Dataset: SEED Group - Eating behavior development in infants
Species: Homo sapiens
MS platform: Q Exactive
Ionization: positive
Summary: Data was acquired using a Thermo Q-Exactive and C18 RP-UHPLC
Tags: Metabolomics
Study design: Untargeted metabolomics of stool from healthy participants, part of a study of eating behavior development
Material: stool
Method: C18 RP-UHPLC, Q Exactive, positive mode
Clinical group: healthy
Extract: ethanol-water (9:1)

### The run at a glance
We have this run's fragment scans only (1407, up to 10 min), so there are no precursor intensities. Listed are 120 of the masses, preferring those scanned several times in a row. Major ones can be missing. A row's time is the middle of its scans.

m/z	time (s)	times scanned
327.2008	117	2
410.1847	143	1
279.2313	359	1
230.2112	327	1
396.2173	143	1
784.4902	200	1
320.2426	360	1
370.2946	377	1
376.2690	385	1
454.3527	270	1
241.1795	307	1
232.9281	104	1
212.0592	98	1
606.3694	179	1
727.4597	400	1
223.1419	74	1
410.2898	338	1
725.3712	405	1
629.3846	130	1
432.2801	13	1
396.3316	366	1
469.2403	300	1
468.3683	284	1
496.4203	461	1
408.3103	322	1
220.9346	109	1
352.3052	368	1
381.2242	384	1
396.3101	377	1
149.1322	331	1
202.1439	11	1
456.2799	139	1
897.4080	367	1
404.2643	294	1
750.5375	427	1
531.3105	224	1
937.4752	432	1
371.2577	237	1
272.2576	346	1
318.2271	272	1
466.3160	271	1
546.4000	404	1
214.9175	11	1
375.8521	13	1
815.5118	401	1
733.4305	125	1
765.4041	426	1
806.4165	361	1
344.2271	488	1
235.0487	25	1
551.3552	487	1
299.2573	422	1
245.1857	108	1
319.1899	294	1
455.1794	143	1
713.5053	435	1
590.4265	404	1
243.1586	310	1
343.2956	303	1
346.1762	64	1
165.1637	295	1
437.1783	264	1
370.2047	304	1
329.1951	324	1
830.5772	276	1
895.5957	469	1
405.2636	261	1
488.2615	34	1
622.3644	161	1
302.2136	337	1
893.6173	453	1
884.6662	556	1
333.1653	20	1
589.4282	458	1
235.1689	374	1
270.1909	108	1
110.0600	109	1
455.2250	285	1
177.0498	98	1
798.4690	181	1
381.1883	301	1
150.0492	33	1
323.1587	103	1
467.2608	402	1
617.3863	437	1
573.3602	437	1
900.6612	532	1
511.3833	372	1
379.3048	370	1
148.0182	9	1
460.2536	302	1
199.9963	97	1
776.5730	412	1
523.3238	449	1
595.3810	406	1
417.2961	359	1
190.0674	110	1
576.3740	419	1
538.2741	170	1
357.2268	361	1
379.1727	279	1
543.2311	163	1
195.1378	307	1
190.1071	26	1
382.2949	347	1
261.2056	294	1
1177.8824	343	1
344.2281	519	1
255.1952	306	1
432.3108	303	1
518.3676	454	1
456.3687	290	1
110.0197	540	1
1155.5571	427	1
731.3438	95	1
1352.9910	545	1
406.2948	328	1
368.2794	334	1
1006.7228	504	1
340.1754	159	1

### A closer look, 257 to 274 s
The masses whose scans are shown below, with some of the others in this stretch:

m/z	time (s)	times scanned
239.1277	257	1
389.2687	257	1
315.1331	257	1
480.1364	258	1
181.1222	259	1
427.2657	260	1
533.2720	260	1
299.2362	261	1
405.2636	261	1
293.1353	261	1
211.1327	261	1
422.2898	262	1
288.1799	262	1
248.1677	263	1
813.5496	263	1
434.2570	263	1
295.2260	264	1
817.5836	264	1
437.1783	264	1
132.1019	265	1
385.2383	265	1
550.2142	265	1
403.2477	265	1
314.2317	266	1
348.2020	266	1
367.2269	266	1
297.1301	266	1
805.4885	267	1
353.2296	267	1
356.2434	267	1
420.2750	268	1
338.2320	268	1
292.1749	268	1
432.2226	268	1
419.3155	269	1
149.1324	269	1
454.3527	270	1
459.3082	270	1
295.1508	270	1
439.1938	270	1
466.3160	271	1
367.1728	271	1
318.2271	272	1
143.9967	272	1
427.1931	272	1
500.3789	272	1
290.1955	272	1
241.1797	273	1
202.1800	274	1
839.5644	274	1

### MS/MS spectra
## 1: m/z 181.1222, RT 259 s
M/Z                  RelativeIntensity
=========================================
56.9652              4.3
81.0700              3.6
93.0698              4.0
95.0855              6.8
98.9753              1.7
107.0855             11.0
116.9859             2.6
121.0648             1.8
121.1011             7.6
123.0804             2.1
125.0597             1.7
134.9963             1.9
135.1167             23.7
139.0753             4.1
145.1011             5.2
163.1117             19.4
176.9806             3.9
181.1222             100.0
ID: C11H16O2, seen as [M+H]+. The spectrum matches Dihydroactinidiolide, CC1(C)CCCC2(C)OC(=O)C=C12 (MSI level 2). No standard was run, so an isomer is possible. Belongs to Benzofurans.
Peak formulas, by exact mass:
- 81.0700 = C6H9+
- 93.0698 = C7H9+ (loss of C4H8O2)
- 95.0855 = C7H11+ (loss of C4H6O2)
- 107.0855 = C8H11+ (loss of C3H6O2)
- 121.0648 = C8H9O+ (loss of C3H8O)
- 121.1011 = C9H13+ (loss of C2H4O2)
- 123.0804 = C8H11O+ (loss of C3H6O)
- 125.0597 = C7H9O2+ (loss of C4H8)
- 135.1167 = C10H15+ (loss of CH2O2)
- 139.0753 = C8H11O2+ (loss of C3H6)
- 145.1011 = C11H13+ (loss of 2 H2O)
- 163.1117 = C11H15O+ (loss of H2O)
- 181.1222 = C11H17O2+ precursor

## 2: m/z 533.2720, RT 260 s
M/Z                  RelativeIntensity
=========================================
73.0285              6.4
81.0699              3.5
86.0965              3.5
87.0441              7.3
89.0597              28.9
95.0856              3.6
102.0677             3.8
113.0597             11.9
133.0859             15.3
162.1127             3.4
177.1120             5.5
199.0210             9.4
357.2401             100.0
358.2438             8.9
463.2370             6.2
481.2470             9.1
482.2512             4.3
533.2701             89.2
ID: Likely formula C27H42O9 ([M+Na]+, ion C27H42NaO9+).
Peak formulas, by exact mass:
- 73.0285 = C3H5O2+
- 87.0441 = C4H7O2+
- 89.0597 = C4H9O2+
- 113.0597 = C6H9O2+
- 177.1120 = C8H17O4+
- 199.0210 = C6H8NaO6+
- 357.2401 = C21H34NaO3+
- 533.2701 = C27H42NaO9+ precursor

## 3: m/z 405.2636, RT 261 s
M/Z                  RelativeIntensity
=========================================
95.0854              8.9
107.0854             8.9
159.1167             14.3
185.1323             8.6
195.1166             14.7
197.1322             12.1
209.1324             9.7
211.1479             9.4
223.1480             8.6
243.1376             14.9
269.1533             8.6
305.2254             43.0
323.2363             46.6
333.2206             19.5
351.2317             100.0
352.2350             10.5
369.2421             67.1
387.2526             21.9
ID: 3a-7,12-diketo-cholanic-acid, C24H36O5, [M+H]+, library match (level 2). SMILES CC(CCC(=O)O)C1CCC2C3C(=O)CC4CC(O)CCC4(C)C3CC(=O)C12C.
Peak formulas, by exact mass:
- 95.0854 = C7H11+
- 107.0854 = C8H11+
- 159.1167 = C12H15+
- 185.1323 = C14H17+
- 195.1166 = C15H15+
- 197.1322 = C15H17+
- 209.1324 = C16H17+
- 211.1479 = C16H19+
- 243.1376 = C16H19O2+
- 305.2254 = C23H29+
- 323.2363 = C23H31O+
- 351.2317 = C24H31O2+ (loss of 3 H2O)
- 369.2421 = C24H33O3+ (loss of 2 H2O)
- 387.2526 = C24H35O4+ (loss of H2O)

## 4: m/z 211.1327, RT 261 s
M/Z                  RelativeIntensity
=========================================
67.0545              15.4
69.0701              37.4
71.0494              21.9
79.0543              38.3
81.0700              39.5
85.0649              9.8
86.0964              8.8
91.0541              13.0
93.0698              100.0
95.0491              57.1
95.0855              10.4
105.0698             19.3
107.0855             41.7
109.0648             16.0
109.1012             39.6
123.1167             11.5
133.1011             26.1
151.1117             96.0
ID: Likely formula C12H18O3 ([M+H]+, ion C12H19O3+).
Peak formulas, by exact mass:
- 67.0545 = C5H7+
- 69.0701 = C5H9+
- 71.0494 = C4H7O+
- 79.0543 = C6H7+
- 81.0700 = C6H9+
- 85.0649 = C5H9O+
- 91.0541 = C7H7+
- 93.0698 = C7H9+
- 95.0491 = C6H7O+
- 95.0855 = C7H11+
- 105.0698 = C8H9+
- 107.0855 = C8H11+
- 109.0648 = C7H9O+
- 109.1012 = C8H13+
- 123.1167 = C9H15+ (loss of C3H4O3)
- 151.1117 = C10H15O+ (loss of C2H4O2)

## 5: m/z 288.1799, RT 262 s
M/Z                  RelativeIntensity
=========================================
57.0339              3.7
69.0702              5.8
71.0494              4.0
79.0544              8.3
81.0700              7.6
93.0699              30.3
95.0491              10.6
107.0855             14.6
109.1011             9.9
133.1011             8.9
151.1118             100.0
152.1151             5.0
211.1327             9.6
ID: Likely formula C14H22O5 ([M+NH4]+, ion C14H26NO5+).
Peak formulas, by exact mass:
- 69.0702 = C5H9+
- 79.0544 = C6H7+
- 81.0700 = C6H9+
- 93.0699 = C7H9+
- 95.0491 = C6H7O+
- 107.0855 = C8H11+
- 109.1011 = C8H13+
- 151.1118 = C10H15O+
- 211.1327 = C12H19O3+ (loss of C2H7NO2)

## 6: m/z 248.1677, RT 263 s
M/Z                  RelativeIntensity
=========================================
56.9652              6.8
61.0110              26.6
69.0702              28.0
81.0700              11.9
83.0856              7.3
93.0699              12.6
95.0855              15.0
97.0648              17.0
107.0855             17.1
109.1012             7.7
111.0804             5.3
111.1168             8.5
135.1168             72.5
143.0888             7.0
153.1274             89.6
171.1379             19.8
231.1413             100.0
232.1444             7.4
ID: The ion is C12H26NO2S+.
Peak formulas, by exact mass:
- 61.0110 = C2H5S+
- 69.0702 = C5H9+
- 81.0700 = C6H9+
- 83.0856 = C6H11+
- 93.0699 = C7H9+
- 95.0855 = C7H11+
- 97.0648 = C6H9O+
- 107.0855 = C8H11+
- 109.1012 = C8H13+
- 111.0804 = C7H11O+
- 111.1168 = C8H15+
- 135.1168 = C10H15+
- 143.0888 = C8H15S+
- 153.1274 = C10H17O+
- 171.1379 = C10H19O2+ (loss of C2H7NS)
- 231.1413 = C12H23O2S+ (loss of NH3)

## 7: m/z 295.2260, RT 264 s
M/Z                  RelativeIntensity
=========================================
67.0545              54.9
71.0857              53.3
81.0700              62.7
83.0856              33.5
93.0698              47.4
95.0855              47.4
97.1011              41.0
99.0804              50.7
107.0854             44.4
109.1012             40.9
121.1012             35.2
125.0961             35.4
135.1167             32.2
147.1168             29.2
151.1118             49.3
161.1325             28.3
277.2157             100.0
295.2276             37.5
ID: Lipid FA 18:3;O (C18H30O3, [M+H]+), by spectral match. Only the carbons, unsaturation and extra oxygens of the chain are known.
Peak formulas, by exact mass:
- 67.0545 = C5H7+
- 71.0857 = C5H11+
- 81.0700 = C6H9+
- 83.0856 = C6H11+
- 93.0698 = C7H9+
- 95.0855 = C7H11+
- 97.1011 = C7H13+
- 99.0804 = C6H11O+
- 107.0854 = C8H11+
- 109.1012 = C8H13+
- 121.1012 = C9H13+
- 125.0961 = C8H13O+
- 135.1167 = C10H15+
- 147.1168 = C11H15+
- 151.1118 = C10H15O+
- 161.1325 = C12H17+
- 277.2157 = C18H29O2+ (loss of H2O)
- 295.2276 = C18H31O3+ precursor

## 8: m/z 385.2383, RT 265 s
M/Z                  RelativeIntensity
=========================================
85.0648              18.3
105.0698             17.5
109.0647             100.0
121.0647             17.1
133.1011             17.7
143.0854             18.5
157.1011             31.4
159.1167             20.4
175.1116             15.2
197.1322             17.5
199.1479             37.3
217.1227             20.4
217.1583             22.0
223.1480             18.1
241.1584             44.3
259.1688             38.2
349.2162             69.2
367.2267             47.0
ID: Tentative composition C24H33O4+.
Peak formulas, by exact mass:
- 85.0648 = C5H9O+
- 105.0698 = C8H9+
- 109.0647 = C7H9O+
- 121.0647 = C8H9O+
- 143.0854 = C11H11+
- 157.1011 = C12H13+
- 159.1167 = C12H15+
- 175.1116 = C12H15O+
- 197.1322 = C15H17+
- 199.1479 = C15H19+
- 217.1227 = C14H17O2+
- 217.1583 = C15H21O+
- 223.1480 = C17H19+
- 241.1584 = C17H21O+
- 259.1688 = C17H23O2+
- 349.2162 = C24H29O2+ (loss of 2 H2O)
- 367.2267 = C24H31O3+ (loss of H2O)

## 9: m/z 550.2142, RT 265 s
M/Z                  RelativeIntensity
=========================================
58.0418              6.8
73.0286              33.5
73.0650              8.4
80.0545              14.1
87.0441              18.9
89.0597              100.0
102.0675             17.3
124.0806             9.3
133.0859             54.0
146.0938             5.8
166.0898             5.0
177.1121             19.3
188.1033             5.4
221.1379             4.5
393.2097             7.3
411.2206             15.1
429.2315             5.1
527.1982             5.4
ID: By mass alone: 89.0597 C4H9O2+, 87.0441 C4H7O2+, 73.0650 C4H9O+, 73.0286 C3H5O2+. Possible markers: 89.0597 (polyethylene glycol unit). No confident formula. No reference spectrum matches.

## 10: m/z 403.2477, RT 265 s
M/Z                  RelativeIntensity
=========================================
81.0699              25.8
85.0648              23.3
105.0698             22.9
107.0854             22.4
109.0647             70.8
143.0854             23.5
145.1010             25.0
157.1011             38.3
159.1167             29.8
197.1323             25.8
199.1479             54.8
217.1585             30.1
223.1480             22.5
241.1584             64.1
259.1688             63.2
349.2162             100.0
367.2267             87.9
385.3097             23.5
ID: Likely formula C24H34O5 ([M+H]+, ion C24H35O5+).
Peak formulas, by exact mass:
- 81.0699 = C6H9+
- 85.0648 = C5H9O+
- 105.0698 = C8H9+
- 107.0854 = C8H11+
- 109.0647 = C7H9O+
- 143.0854 = C11H11+
- 145.1010 = C11H13+
- 157.1011 = C12H13+
- 159.1167 = C12H15+
- 197.1323 = C15H17+
- 199.1479 = C15H19+
- 217.1585 = C15H21O+
- 223.1480 = C17H19+
- 241.1584 = C17H21O+
- 259.1688 = C17H23O2+
- 349.2162 = C24H29O2+ (loss of 3 H2O)
- 367.2267 = C24H31O3+ (loss of 2 H2O)

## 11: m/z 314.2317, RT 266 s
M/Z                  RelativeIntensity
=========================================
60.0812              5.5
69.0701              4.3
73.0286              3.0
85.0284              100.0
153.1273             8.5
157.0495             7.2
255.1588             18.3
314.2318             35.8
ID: Fragments are those of a acylcarnitine. Mass fits CAR 10:1, C17H31NO4, as [M+H]+. The chain is known only by its carbons and double bonds.
Peak formulas, by exact mass:
- 60.0812 = C3H10N+
- 69.0701 = C5H9+
- 85.0284 = C4H5O2+
- 153.1273 = C10H17O+
- 157.0495 = C7H9O4+
- 255.1588 = C14H23O4+ (loss of C3H9N)
- 314.2318 = C17H32NO4+ precursor

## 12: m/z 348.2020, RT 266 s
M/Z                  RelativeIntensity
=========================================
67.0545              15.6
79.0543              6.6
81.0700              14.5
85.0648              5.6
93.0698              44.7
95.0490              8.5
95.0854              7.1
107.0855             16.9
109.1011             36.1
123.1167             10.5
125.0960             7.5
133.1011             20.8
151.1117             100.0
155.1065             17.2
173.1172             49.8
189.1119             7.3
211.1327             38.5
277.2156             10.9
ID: Likely formula C16H26O7 ([M+NH4]+, ion C16H30NO7+).
Peak formulas, by exact mass:
- 67.0545 = C5H7+
- 79.0543 = C6H7+
- 81.0700 = C6H9+
- 85.0648 = C5H9O+
- 93.0698 = C7H9+
- 95.0490 = C6H7O+
- 95.0854 = C7H11+
- 107.0855 = C8H11+
- 109.1011 = C8H13+
- 123.1167 = C9H15+
- 125.0960 = C8H13O+
- 151.1117 = C10H15O+
- 155.1065 = C9H15O2+
- 173.1172 = C9H17O3+
- 189.1119 = C9H17O4+
- 211.1327 = C12H19O3+

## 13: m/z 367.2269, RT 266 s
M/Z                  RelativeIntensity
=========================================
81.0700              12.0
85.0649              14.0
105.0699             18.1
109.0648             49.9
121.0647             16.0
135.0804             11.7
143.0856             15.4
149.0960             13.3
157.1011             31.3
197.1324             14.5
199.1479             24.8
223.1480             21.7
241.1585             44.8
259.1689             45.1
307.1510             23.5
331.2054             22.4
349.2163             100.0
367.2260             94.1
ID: Appears at about the same time as scan 10, and the two masses fit one molecule, C24H34O5, as [M+H]+ there and [M+H-2H2O]+ here. So this ion is probably C24H31O3+.
Peak formulas, by exact mass:
- 81.0700 = C6H9+
- 85.0649 = C5H9O+
- 105.0699 = C8H9+
- 109.0648 = C7H9O+
- 121.0647 = C8H9O+
- 135.0804 = C9H11O+
- 143.0856 = C11H11+
- 149.0960 = C10H13O+
- 157.1011 = C12H13+
- 197.1324 = C15H17+
- 199.1479 = C15H19+
- 223.1480 = C17H19+
- 241.1585 = C17H21O+
- 259.1689 = C17H23O2+
- 331.2054 = C24H27O+ (loss of 2 H2O)
- 349.2163 = C24H29O2+ (loss of H2O)
- 367.2260 = C24H31O3+ precursor

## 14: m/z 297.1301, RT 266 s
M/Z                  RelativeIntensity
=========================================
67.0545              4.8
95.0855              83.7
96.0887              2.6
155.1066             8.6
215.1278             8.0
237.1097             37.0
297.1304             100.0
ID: Likely formula C13H22O6 ([M+Na]+, ion C13H22NaO6+).
Ranked candidates for C13H22O6 [M+Na]+:
- (3,5-diacetyloxy-2,4-dimethylpentyl) acetate, CC(=O)OCC(C)C(OC(C)=O)C(C)COC(C)=O (0.05)
- 2,2-bis(acetyloxymethyl)pentyl acetate, CCCC(COC(C)=O)(COC(C)=O)COC(C)=O (0.05)
- 4,7-diacetyloxyheptyl acetate, CC(=O)OCCCC(CCCOC(C)=O)OC(C)=O (0.04)
- other (0.86)
Peak formulas, by exact mass:
- 67.0545 = C5H7+
- 95.0855 = C7H11+
- 155.1066 = C9H15O2+
- 215.1278 = C11H19O4+ (loss of C2H3NaO2)
- 237.1097 = C11H18NaO4+ (loss of C2H4O2)
- 297.1304 = C13H22NaO6+ precursor

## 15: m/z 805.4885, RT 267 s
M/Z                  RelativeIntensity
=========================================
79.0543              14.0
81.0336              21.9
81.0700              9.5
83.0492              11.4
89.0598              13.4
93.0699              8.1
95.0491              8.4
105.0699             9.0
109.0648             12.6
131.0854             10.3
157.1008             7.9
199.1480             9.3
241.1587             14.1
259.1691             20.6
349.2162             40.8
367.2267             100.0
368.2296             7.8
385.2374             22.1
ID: Comes out with scan 10, and together they fit one molecule, C24H34O5, as [M+H]+ there and [2M+H]+ here. Tentatively Dehydrocholic acid, CC(CCC(=O)O)C1CCC2C3C(=O)CC4CC(=O)CCC4(C)C3CC(=O)C12C or a related isomer (C24H34O5, [2M+H]+). Another ion of the same compound would help confirm this.
Peak formulas, by exact mass:
- 79.0543 = C6H7+
- 81.0336 = C5H5O+
- 81.0700 = C6H9+
- 83.0492 = C5H7O+
- 93.0699 = C7H9+
- 95.0491 = C6H7O+
- 105.0699 = C8H9+
- 109.0648 = C7H9O+
- 131.0854 = C10H11+
- 157.1008 = C12H13+
- 199.1480 = C15H19+
- 241.1587 = C17H21O+
- 259.1691 = C17H23O2+
- 349.2162 = C24H29O2+
- 367.2267 = C24H31O3+
- 385.2374 = C24H33O4+

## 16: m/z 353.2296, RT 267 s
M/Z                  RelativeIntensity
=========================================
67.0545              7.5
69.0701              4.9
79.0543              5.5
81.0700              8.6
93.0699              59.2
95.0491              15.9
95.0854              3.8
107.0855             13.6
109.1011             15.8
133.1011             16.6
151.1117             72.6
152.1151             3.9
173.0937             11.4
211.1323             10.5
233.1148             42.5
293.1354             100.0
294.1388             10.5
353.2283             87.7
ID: Likely formula C18H34O5 ([M+Na]+, ion C18H34NaO5+).
Peak formulas, by exact mass:
- 67.0545 = C5H7+
- 69.0701 = C5H9+
- 79.0543 = C6H7+
- 81.0700 = C6H9+
- 93.0699 = C7H9+
- 95.0491 = C6H7O+
- 107.0855 = C8H11+
- 109.1011 = C8H13+
- 151.1117 = C10H15O+
- 211.1323 = C12H19O3+
- 353.2283 = C18H34NaO5+ precursor

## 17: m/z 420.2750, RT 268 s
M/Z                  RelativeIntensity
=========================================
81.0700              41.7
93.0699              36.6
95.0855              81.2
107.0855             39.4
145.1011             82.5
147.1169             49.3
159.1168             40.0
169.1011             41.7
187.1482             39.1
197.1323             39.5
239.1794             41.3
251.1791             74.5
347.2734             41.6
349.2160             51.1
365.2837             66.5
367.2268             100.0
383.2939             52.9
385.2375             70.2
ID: Appears at about the same time as scan 15, and together they fit one molecule, C24H34O5, as [2M+H]+ there and [M+NH4]+ here. The ion is then C24H38NO5+.
Peak formulas, by exact mass:
- 81.0700 = C6H9+
- 93.0699 = C7H9+
- 95.0855 = C7H11+
- 107.0855 = C8H11+
- 145.1011 = C11H13+
- 147.1169 = C11H15+
- 159.1168 = C12H15+
- 169.1011 = C13H13+
- 187.1482 = C14H19+
- 197.1323 = C15H17+
- 239.1794 = C18H23+
- 349.2160 = C24H29O2+
- 367.2268 = C24H31O3+ (loss of 2 H2O + NH3)
- 385.2375 = C24H33O4+ (loss of H2O + NH3)

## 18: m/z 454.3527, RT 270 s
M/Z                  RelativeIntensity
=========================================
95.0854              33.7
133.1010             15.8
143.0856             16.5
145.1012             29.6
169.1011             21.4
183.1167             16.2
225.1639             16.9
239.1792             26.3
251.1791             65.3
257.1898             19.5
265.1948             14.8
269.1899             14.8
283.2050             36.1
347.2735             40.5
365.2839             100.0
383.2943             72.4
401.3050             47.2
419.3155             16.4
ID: Likely formula C26H44O5 ([M+NH4]+, ion C26H48NO5+).
Peak formulas, by exact mass:
- 95.0854 = C7H11+
- 143.0856 = C11H11+
- 145.1012 = C11H13+
- 169.1011 = C13H13+
- 183.1167 = C14H15+
- 225.1639 = C17H21+
- 239.1792 = C18H23+
- 365.2839 = C26H37O+
- 383.2943 = C26H39O2+
- 401.3050 = C26H41O3+ (loss of 2 H2O + NH3)
- 419.3155 = C26H43O4+ (loss of H2O + NH3)

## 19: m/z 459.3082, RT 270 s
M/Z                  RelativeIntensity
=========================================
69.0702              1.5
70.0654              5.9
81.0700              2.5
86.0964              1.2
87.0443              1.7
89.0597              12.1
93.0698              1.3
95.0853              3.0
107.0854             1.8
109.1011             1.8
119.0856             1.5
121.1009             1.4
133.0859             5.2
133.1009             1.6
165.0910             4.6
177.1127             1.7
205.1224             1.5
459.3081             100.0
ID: Elutes with scan 18, and together they fit one molecule, C26H44O5, as [M+NH4]+ there and [M+Na]+ here. From this scan alone: By mass alone: 121.1009 C9H13+, 119.0856 C9H11+, 109.1011 C8H13+, 107.0854 C8H11+, 95.0853 C7H11+, 93.0698 C7H9+, 89.0597 C4H9O2+, 87.0443 C4H7O2+, 86.0964 C5H12N+, 81.0700 C6H9+, 70.0654 C4H8N+, 69.0702 C5H9+. Possible markers: 89.0597 (polyethylene glycol unit), 70.0654 (proline immonium). No confident formula. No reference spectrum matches.

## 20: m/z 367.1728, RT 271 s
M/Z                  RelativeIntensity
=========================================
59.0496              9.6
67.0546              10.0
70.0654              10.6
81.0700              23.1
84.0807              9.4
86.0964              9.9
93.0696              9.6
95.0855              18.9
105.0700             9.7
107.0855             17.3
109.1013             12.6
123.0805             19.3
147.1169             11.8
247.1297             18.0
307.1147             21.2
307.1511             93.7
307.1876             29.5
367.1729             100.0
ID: Losses from the precursor: C2H4O2 to 307.1511. By mass alone: 147.1169 C11H15+, 123.0805 C8H11O+, 109.1013 C8H13+, 107.0855 C8H11+, 105.0700 C8H9+, 95.0855 C7H11+, 93.0696 C7H9+, 86.0964 C5H12N+, 84.0807 C5H10N+, 81.0700 C6H9+, 70.0654 C4H8N+, 67.0546 C5H7+, 59.0496 C3H7O+. No confident formula. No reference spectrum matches.

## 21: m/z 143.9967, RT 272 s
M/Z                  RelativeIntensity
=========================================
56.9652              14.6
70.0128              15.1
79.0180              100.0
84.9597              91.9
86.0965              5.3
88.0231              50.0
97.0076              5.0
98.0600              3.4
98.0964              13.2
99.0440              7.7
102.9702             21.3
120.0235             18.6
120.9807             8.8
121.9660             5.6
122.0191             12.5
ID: By mass alone: 79.0180 C5H3O+. No confident formula. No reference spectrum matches.

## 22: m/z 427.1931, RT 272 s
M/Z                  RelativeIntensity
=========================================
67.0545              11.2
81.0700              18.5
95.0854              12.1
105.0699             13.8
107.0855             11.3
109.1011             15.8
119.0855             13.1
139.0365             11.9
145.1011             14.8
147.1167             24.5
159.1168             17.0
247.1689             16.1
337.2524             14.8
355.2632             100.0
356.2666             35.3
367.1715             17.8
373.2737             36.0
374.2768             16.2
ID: Tentative composition C19H32NaO9+.
Peak formulas, by exact mass:
- 67.0545 = C5H7+
- 81.0700 = C6H9+
- 95.0854 = C7H11+
- 105.0699 = C8H9+
- 107.0855 = C8H11+
- 109.1011 = C8H13+
- 119.0855 = C9H11+
- 139.0365 = C5H8NaO3+
- 145.1011 = C11H13+
- 147.1167 = C11H15+
- 159.1168 = C12H15+
- 247.1689 = C16H23O2+
- 367.1715 = C17H28NaO7+ (loss of C2H4O2)

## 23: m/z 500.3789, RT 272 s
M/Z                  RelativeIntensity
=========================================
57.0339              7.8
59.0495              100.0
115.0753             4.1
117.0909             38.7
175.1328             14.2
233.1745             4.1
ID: Likely PPG (8), CC(O)COC(C)COC(C)COC(C)COC(C)COC(C)COC(C)COC(C)CO (C24H50O9, [M+NH4]+).
Ranked candidates for C24H50O9 [M+NH4]+:
- PPG (8), CC(O)COC(C)COC(C)COC(C)COC(C)COC(C)COC(C)COC(C)CO (0.72)
- CC(O)COC(C)COC(C)COC(C)COCC(C)OCC(C)OCC(C)OCC(C)O (0.06)
- other (0.22)
Peak formulas, by exact mass:
- 57.0339 = C3H5O+
- 59.0495 = C3H7O+
- 115.0753 = C6H11O2+
- 117.0909 = C6H13O2+
- 175.1328 = C9H19O3+
- 233.1745 = C12H25O4+

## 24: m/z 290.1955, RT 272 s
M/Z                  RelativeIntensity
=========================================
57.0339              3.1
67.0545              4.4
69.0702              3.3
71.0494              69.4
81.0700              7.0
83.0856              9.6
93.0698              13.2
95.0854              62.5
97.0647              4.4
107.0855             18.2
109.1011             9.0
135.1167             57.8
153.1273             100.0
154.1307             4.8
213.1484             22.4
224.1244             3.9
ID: Likely formula C14H24O5 ([M+NH4]+, ion C14H28NO5+).
Peak formulas, by exact mass:
- 67.0545 = C5H7+
- 71.0494 = C4H7O+
- 81.0700 = C6H9+
- 83.0856 = C6H11+
- 93.0698 = C7H9+
- 95.0854 = C7H11+
- 97.0647 = C6H9O+
- 107.0855 = C8H11+
- 109.1011 = C8H13+
- 135.1167 = C10H15+
- 153.1273 = C10H17O+
- 213.1484 = C12H21O3+ (loss of C2H7NO2)

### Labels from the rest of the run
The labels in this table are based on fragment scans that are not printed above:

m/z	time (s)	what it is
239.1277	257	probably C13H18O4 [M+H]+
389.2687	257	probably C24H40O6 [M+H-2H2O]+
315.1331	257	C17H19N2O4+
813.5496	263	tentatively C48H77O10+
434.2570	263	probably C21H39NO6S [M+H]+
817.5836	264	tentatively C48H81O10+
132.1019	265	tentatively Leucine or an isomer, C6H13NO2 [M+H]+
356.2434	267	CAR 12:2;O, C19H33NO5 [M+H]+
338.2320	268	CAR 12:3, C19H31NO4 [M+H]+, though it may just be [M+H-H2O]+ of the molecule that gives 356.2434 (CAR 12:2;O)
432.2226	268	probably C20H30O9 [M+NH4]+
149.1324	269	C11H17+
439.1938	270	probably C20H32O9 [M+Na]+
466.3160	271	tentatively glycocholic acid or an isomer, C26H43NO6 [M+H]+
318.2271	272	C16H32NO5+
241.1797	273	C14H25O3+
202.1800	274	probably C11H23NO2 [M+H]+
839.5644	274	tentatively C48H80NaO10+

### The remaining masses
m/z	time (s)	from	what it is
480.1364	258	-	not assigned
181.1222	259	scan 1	putatively Dihydroactinidiolide, C11H16O2 [M+H]+
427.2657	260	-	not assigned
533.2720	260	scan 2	probably C27H42O9 [M+Na]+
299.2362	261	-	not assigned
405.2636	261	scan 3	putatively 3a-7,12-diketo-cholanic-acid, C24H36O5 [M+H]+
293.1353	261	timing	probably [M+Na]+ of the molecule that gives 288.1799 (C14H22O5)
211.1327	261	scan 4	probably C12H18O3 [M+H]+
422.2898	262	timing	probably [M+NH4]+ of the molecule that gives 405.2636 (putatively 3a-7,12-diketo-cholanic-acid)
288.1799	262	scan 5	probably C14H22O5 [M+NH4]+
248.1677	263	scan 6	C12H26NO2S+
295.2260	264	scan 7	putatively FA 18:3;O, C18H30O3 [M+H]+
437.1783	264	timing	probably [M+Na]+ of the molecule that gives 432.2226 (C20H30O9)
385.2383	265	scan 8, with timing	probably [M+H-H2O]+ of the molecule that gives 805.4885 (tentatively Dehydrocholic acid or an isomer)
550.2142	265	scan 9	not assigned
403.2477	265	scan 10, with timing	probably [M+H]+ of the molecule that gives 805.4885 (tentatively Dehydrocholic acid or an isomer)
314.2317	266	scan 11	CAR 10:1, C17H31NO4 [M+H]+
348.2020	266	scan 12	probably C16H26O7 [M+NH4]+
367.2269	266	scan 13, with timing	probably [M+H-2H2O]+ of the molecule that gives 805.4885 (tentatively Dehydrocholic acid or an isomer)
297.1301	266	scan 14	probably C13H22O6 [M+Na]+
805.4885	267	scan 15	tentatively Dehydrocholic acid or an isomer, C24H34O5 [2M+H]+
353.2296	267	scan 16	probably C18H34O5 [M+Na]+
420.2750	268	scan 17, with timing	probably [M+NH4]+ of the molecule that gives 805.4885 (tentatively Dehydrocholic acid or an isomer)
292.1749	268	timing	probably [M+NH4]+ of the molecule that gives 297.1301 (C13H22O6)
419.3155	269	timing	probably [M+H-H2O]+ of the molecule that gives 454.3527 (C26H44O5)
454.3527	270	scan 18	probably C26H44O5 [M+NH4]+
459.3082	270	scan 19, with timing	probably [M+Na]+ of the molecule that gives 454.3527 (C26H44O5)
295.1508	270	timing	probably [M+Na]+ of the molecule that gives 290.1955 (C14H24O5)
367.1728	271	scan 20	not assigned
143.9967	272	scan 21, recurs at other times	not assigned (perhaps background, or a peak's tail)
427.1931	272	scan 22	tentatively C19H32NaO9+
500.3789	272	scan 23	likely PPG (8), C24H50O9 [M+NH4]+, usually a lab contaminant
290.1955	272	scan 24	probably C14H24O5 [M+NH4]+

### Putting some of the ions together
- At 261 s, 2 masses probably come from one molecule, putatively 3a-7,12-diketo-cholanic-acid (C24H36O5): 405.2636 [M+H]+ and 422.2898 [M+NH4]+.
- At 262 s, 2 masses probably come from one molecule, C14H22O5: 288.1799 [M+NH4]+ and 293.1353 [M+Na]+.
- At 266 s, 2 masses probably come from one molecule, C13H22O6: 297.1301 [M+Na]+ and 292.1749 [M+NH4]+.
- At 267 s, 5 masses probably come from one molecule, tentatively Dehydrocholic acid or an isomer (C24H34O5): 805.4885 [2M+H]+, 403.2477 [M+H]+, 420.2750 [M+NH4]+, 385.2383 [M+H-H2O]+ and 367.2269 [M+H-2H2O]+.
- At 268 s, 2 masses probably come from one molecule, C20H30O9: 432.2226 [M+NH4]+ and 437.1783 [M+Na]+.
- At 270 s, 3 masses probably come from one molecule, C26H44O5: 454.3527 [M+NH4]+, 459.3082 [M+Na]+ and 419.3155 [M+H-H2O]+.
- At 272 s, 2 masses probably come from one molecule, C14H24O5: 290.1955 [M+NH4]+ and 295.1508 [M+Na]+.